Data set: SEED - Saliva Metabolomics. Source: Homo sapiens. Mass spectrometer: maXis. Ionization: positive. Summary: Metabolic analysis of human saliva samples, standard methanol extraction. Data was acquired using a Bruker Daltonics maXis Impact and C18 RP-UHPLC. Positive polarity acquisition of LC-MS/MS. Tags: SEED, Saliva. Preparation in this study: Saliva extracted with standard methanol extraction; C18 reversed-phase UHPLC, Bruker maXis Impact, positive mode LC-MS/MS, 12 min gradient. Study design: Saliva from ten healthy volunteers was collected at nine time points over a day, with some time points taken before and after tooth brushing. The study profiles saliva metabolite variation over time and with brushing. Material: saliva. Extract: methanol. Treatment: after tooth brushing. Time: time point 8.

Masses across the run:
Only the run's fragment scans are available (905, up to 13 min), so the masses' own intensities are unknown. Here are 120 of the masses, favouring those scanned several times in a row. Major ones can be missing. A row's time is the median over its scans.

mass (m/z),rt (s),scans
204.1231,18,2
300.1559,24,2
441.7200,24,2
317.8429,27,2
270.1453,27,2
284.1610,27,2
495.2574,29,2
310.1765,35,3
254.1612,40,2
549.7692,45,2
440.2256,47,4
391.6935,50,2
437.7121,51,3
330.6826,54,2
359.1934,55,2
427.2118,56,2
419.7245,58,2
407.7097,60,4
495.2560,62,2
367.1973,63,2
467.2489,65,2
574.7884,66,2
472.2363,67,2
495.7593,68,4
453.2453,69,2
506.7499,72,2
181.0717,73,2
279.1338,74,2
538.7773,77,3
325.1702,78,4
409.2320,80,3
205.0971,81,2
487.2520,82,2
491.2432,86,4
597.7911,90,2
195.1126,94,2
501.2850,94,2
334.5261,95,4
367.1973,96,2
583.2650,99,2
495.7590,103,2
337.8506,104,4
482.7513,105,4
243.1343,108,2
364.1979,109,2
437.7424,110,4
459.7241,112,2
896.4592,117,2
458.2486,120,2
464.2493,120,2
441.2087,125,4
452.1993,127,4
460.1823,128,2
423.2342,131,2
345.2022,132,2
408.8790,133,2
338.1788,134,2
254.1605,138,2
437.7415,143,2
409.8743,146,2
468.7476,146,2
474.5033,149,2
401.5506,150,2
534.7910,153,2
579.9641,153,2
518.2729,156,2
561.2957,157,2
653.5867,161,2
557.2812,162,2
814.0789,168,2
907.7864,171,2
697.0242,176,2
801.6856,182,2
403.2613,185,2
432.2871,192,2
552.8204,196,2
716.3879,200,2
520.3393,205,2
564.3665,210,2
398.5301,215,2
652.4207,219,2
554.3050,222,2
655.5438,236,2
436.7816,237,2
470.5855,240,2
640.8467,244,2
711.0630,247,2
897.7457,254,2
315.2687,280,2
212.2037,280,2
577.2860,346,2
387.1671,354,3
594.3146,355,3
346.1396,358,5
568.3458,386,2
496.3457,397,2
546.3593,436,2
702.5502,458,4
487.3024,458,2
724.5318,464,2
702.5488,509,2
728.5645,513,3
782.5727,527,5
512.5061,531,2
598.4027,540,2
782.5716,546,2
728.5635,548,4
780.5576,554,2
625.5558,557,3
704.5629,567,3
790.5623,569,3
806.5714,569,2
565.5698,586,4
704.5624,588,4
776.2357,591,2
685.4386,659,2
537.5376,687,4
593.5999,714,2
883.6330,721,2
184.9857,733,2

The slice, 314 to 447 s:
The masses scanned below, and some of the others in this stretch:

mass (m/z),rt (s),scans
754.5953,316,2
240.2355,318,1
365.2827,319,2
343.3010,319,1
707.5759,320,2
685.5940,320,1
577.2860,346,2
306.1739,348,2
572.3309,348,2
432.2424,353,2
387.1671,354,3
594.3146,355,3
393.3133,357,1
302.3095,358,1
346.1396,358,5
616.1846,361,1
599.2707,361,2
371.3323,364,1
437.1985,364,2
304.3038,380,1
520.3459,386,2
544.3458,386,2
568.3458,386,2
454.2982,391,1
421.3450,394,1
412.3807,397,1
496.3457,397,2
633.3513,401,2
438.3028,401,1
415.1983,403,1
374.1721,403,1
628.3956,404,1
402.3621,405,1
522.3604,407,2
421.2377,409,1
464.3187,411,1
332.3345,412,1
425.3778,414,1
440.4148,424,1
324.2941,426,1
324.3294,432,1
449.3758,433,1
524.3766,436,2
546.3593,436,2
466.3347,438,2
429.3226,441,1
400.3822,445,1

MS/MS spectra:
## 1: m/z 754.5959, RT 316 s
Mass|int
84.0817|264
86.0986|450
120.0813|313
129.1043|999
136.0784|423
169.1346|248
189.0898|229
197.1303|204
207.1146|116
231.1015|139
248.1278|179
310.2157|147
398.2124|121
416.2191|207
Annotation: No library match. Formula: undetermined. By mass alone: 84.0817 C5H10N+. Possible markers: 84.0817 (lysine or pipecolate immonium).

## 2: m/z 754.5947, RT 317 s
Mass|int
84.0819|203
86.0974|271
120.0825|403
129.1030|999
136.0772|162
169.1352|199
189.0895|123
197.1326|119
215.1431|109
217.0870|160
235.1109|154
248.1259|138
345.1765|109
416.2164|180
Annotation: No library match. Formula: undetermined. By mass alone: 86.0974 C5H12N+, 84.0819 C5H10N+. Possible markers: 86.0974 (leucine or isoleucine immonium), 84.0819 (lysine or pipecolate immonium).

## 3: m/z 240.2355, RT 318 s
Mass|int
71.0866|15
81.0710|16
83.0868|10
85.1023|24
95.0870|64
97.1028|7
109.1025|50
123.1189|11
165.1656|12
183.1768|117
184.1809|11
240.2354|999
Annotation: Tentative composition C15H30NO+. This scan alone may not settle the call. Estimated probability 0.79.
Peak formulas, by exact mass:
165.1656 C12H21+ (C3H9NO lost)
109.1025 C8H13+
97.1028 C7H13+
95.0870 C7H11+
85.1023 C6H13+
83.0868 C6H11+
81.0710 C6H9+
71.0866 C5H11+

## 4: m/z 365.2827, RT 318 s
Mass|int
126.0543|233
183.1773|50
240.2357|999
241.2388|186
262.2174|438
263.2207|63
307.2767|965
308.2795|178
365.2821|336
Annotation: Ion formula C19H38N2NaO3+; adduct and structure open. Estimated probability 0.98.
Peak formulas, by exact mass:
307.2767 C19H35N2O+

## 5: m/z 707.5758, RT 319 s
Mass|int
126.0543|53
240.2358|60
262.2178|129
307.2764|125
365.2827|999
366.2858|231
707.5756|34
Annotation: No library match. Candidate ion formulas, none certain: C38H79N2O9+, score 0.09.

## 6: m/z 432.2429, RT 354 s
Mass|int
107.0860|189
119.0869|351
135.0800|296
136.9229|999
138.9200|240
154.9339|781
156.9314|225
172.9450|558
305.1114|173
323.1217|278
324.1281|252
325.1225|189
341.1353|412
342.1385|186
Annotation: Tentative composition C24H34NO6+. Some main peaks are unassigned, so the spectrum may be mixed.

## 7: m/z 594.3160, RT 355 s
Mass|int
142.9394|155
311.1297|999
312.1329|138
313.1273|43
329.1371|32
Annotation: Tentative composition C24H49N3NaO12+. This ion alone may not settle the call. Estimated probability 0.51.
Peak formulas, by exact mass:
311.1297 C19H19O4+

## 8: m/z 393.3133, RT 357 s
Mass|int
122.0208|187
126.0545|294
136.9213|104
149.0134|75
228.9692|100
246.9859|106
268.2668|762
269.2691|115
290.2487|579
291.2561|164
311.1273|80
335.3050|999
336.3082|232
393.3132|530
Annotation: Tentatively Myristamidopropyl betaine, CCCCCCCCCCCCCC(=O)NCCC[N+](C)(C)CC(=O)[O-] or a related isomer (C21H42N2O3, [M+Na]+). Estimated probability 0.70.
Peak formulas, by exact mass:
393.3132 C21H42N2NaO3+ (precursor)
122.0208 C4H5NNaO2+

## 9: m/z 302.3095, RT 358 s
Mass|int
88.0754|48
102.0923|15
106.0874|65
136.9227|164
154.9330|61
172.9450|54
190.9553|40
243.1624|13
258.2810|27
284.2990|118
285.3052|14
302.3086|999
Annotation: Ion formula C18H40NO2+; adduct and structure open. This scan alone may not settle the call.

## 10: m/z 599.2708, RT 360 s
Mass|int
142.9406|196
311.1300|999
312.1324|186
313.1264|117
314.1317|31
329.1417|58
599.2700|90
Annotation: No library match. Candidate ion formulas, none certain: C28H48NaO8S2+, score 0.16.

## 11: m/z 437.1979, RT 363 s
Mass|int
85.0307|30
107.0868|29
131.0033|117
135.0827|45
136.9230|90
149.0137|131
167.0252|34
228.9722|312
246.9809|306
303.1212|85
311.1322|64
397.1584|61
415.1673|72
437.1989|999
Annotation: Tentative composition C24H30NaO6+. This scan alone may not settle the call.

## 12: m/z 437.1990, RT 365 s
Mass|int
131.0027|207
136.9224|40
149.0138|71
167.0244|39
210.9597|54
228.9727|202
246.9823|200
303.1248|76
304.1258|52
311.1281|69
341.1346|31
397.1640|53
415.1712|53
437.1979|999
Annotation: Tentative composition C24H30NaO6+. This scan alone may not settle the call.

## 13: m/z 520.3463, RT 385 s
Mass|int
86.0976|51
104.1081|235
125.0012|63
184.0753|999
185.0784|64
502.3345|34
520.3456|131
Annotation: Likely formula C26H50NO7P ([M+H]+, ion C26H51NO7P+). Estimated probability 0.98. Class: Glycerophospholipids.
Peak formulas, by exact mass:
520.3456 C26H51NO7P+ (precursor)
125.0012 C2H6O4P+
104.1081 C5H14NO+
86.0976 C5H12N+

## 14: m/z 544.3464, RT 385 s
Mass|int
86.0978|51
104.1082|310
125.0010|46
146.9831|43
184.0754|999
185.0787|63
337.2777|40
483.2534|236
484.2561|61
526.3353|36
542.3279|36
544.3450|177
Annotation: A weak lead: LPC 20:4, C28H50NO7P, [M+H]+. This scan alone may not settle the call. Estimated probability 0.69.
Peak formulas, by exact mass:
544.3450 C28H51NO7P+ (precursor)
337.2777 C21H37O3+
146.9831 C4H4O4P+
125.0010 C2H6O4P+
104.1082 C5H14NO+
86.0978 C5H12N+

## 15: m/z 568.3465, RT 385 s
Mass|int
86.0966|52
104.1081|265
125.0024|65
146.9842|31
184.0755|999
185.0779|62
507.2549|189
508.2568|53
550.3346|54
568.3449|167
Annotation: A weak lead: LPC 22:6, C30H50NO7P, [M+H]+. Estimated probability 0.54.
Peak formulas, by exact mass:
568.3449 C30H51NO7P+ (precursor)
550.3346 C30H49NO6P+ (H2O lost)
104.1081 C5H14NO+
86.0966 C5H12N+

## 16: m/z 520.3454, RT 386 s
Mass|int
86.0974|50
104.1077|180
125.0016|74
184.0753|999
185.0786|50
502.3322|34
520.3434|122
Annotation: Likely formula C26H50NO7P ([M+H]+, ion C26H51NO7P+). Estimated probability 0.98. Class: Glycerophospholipids.
Peak formulas, by exact mass:
520.3434 C26H51NO7P+ (precursor)
125.0016 C2H6O4P+
104.1077 C5H14NO+
86.0974 C5H12N+

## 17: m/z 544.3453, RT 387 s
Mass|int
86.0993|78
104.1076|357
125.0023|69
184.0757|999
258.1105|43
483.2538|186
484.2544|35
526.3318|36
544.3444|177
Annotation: Likely the lipid LPC 20:4 (C28H50NO7P, [M+H]+). This scan alone may not settle the call. Estimated probability 0.73.
Peak formulas, by exact mass:
544.3444 C28H51NO7P+ (precursor)
184.0757 C12H10NO+
104.1076 C5H14NO+

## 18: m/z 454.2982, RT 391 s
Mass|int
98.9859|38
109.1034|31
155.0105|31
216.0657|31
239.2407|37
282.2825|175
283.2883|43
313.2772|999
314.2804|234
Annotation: Likely the lipid LPE 16:0 (C21H44NO7P, [M+H]+). Estimated probability 0.84.
Peak formulas, by exact mass:
313.2772 C19H37O3+
282.2825 C18H36NO+

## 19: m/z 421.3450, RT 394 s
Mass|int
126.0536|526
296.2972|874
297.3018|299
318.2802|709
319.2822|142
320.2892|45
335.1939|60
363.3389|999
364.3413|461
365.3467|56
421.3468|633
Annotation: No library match. Candidate ion formulas, none certain: C25H45N2O3+, score 0.18.

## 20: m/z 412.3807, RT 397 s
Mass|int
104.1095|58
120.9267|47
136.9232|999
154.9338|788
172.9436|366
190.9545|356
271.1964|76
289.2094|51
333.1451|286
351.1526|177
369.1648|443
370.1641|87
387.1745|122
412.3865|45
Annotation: Tentative composition C25H50NO3+. This scan alone may not settle the call. Some main peaks are unassigned, so the spectrum may be mixed.

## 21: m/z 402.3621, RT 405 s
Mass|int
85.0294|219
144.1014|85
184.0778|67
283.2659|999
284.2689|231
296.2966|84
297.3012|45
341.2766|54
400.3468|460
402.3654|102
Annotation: Tentative composition C23H48NO4+. This scan alone may not settle the call. Estimated probability 0.60.
Peak formulas, by exact mass:
296.2966 C19H38NO+
283.2659 C18H35O2+
144.1014 C7H14NO2+
85.0294 C4H5O2+

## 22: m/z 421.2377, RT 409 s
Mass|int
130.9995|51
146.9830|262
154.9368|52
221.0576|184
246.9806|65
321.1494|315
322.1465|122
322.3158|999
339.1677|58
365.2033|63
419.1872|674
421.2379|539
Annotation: Tentative composition C18H39NaO7P+. Some main peaks are unassigned, so the spectrum may be mixed.

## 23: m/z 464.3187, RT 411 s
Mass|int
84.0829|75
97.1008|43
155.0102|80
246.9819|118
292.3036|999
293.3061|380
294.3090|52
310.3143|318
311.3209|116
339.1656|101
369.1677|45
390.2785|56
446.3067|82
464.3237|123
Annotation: Likely formula C23H46NO6P ([M+H]+, ion C23H47NO6P+).

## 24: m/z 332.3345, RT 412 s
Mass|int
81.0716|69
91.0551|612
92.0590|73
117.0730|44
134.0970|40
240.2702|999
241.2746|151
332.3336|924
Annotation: Tentatively Benzyl-dimethyl-tetradecylammonium, CCCCCCCCCCCCCC[N+](C)(C)Cc1ccccc1 or a related isomer (C23H42N, [M]+). Estimated probability 0.65.
Peak formulas, by exact mass:
332.3336 C23H42N+ (precursor)
240.2702 C16H34N+ (C7H8 lost)
134.0970 C9H12N+
91.0551 C7H7+
81.0716 C6H9+
Possible structures (probability):
36% Benzyl-dimethyl-tetradecylammonium, CCCCCCCCCCCCCC[N+](C)(C)Cc1ccccc1 as [M]+
3% N-benzylhexadecan-1-amine, CCCCCCCCCCCCCCCCNCc1ccccc1 as [M+H]+
61% something else

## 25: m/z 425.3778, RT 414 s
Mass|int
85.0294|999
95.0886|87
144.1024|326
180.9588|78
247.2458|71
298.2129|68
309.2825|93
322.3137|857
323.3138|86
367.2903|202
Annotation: Tentative composition C25H49N2O3+. This scan alone may not settle the call. Estimated probability 0.76.
Peak formulas, by exact mass:
322.3137 C21H40NO+
309.2825 C20H37O2+
144.1024 C7H14NO2+
85.0294 C4H5O2+
Possible structures for C25H48N2O3 [M+H]+ (probability):
48% CCCCCCCCC=CCCCCCCCC(=O)NCCC[N+](C)(C)CC(=O)[O-]
52% something else

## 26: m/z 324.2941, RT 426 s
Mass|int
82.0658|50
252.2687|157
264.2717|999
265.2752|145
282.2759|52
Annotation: A weak lead: Cer 20:1;O2, C20H39NO3, [M+H-H2O]+. This scan alone may not settle the call. Estimated probability 0.65.
Peak formulas, by exact mass:
282.2759 C18H36NO+ (C2H2O lost)
264.2717 C18H34N+ (C2H4O2 lost)
252.2687 C17H34N+ (C3H4O2 lost)
82.0658 C5H8N+

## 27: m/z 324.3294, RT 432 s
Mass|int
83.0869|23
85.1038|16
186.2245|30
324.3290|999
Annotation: Ion formula C21H42NO+; adduct and structure open. This scan alone may not settle the call.

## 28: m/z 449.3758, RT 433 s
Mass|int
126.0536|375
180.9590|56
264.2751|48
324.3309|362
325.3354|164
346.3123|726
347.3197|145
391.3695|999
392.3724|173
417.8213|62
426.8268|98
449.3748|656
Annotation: Tentatively carboxymethyl-dimethyl-[3-(octadecanoylamino)propyl]azanium, CCCCCCCCCCCCCCCCCC(=O)NCCC[N+](C)(C)CC(=O)[O-] or a related isomer (C25H50N2O3, [M+Na]+). Estimated probability 0.55.

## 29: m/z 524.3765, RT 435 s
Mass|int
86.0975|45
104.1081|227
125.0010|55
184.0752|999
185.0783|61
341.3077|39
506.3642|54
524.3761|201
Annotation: Ion formula C26H55NO7P+; adduct and structure open. Estimated probability 0.95. Class: Glycerophospholipids. This scan alone may not settle the call.
Peak formulas, by exact mass:
524.3761 C26H55NO7P+ (precursor)
506.3642 C26H53NO6P+ (H2O lost)
125.0010 C2H6O4P+
104.1081 C5H14NO+
86.0975 C5H12N+

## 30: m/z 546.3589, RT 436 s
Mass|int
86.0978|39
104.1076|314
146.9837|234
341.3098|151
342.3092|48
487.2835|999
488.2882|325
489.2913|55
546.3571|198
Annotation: A weak lead: LPC 18:0, C26H54NO7P, [M+Na]+. Estimated probability 0.59.
Peak formulas, by exact mass:
546.3571 C26H54NNaO7P+ (precursor)
487.2835 C23H45NaO7P+ (C3H9N lost)
146.9837 C4H4O4P+
104.1076 C5H14NO+

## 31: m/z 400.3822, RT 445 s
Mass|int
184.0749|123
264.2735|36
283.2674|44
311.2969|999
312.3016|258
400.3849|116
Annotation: Tentative composition C24H50NO3+. Estimated probability 0.86.
Peak formulas, by exact mass:
311.2969 C20H39O2+ (C4H11NO lost)
Possible structures for C24H50NO3 [M]+ (probability):
45% 2-hydroxyethyl-dimethyl-(2-octadecanoyloxyethyl)azanium, CCCCCCCCCCCCCCCCCC(=O)OCC[N+](C)(C)CCO
55% something else

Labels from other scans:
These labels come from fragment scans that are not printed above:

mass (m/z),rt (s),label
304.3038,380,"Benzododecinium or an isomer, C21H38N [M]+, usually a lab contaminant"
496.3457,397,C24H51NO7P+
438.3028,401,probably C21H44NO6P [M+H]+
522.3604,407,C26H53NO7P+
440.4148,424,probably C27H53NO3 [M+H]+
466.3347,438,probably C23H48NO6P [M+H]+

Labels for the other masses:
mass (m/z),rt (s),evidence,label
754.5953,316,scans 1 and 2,not assigned
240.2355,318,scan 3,tentatively C15H30NO+
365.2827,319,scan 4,C19H38N2NaO3+
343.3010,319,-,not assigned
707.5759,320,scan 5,not assigned
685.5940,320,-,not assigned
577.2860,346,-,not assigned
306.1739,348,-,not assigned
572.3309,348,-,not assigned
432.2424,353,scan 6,tentatively C24H34NO6+ (the spectrum may be mixed)
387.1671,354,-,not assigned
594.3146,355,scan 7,tentatively C24H49N3NaO12+
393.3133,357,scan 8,"tentatively Myristamidopropyl betaine or an isomer, C21H42N2O3 [M+Na]+, usually a lab contaminant"
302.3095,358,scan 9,probably C18H40NO2+
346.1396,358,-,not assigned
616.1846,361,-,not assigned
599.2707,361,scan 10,not assigned
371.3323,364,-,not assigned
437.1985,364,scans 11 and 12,tentatively C24H30NaO6+
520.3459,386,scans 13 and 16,probably C26H50NO7P [M+H]+
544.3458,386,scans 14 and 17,"likely LPC 20:4, C28H50NO7P [M+H]+"
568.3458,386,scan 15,"tentatively LPC 22:6, C30H50NO7P [M+H]+"
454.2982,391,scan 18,"likely LPE 16:0, C21H44NO7P [M+H]+"
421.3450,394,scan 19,not assigned
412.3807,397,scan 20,tentatively C25H50NO3+ (the spectrum may be mixed)
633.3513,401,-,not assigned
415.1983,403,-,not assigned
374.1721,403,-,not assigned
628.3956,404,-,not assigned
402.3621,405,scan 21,tentatively C23H48NO4+
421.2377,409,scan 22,tentatively C18H39NaO7P+ (the spectrum may be mixed)
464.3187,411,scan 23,probably C23H46NO6P [M+H]+
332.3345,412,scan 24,"tentatively Benzyl-dimethyl-tetradecylammonium or an isomer, C23H42N [M]+, usually a lab contaminant"
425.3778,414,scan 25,tentatively C25H49N2O3+
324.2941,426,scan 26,"tentatively Cer 20:1;O2, C20H39NO3 [M+H-H2O]+"
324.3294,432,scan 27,probably C21H42NO+
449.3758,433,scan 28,"tentatively carboxymethyl-dimethyl-[3-(octadecanoylamino)propyl]azanium or an isomer, C25H50N2O3 [M+Na]+, usually a lab contaminant"
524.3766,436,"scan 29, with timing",probably [M+H]+ of the molecule that gives 546.3593 (tentatively LPC 18:0)
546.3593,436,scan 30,"tentatively LPC 18:0, C26H54NO7P [M+Na]+"
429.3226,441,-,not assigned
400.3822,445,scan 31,tentatively C24H50NO3+

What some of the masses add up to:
- At 436 s, 2 masses probably come from one molecule, tentatively LPC 18:0 (C26H54NO7P): 546.3593 [M+Na]+ and 524.3766 [M+H]+.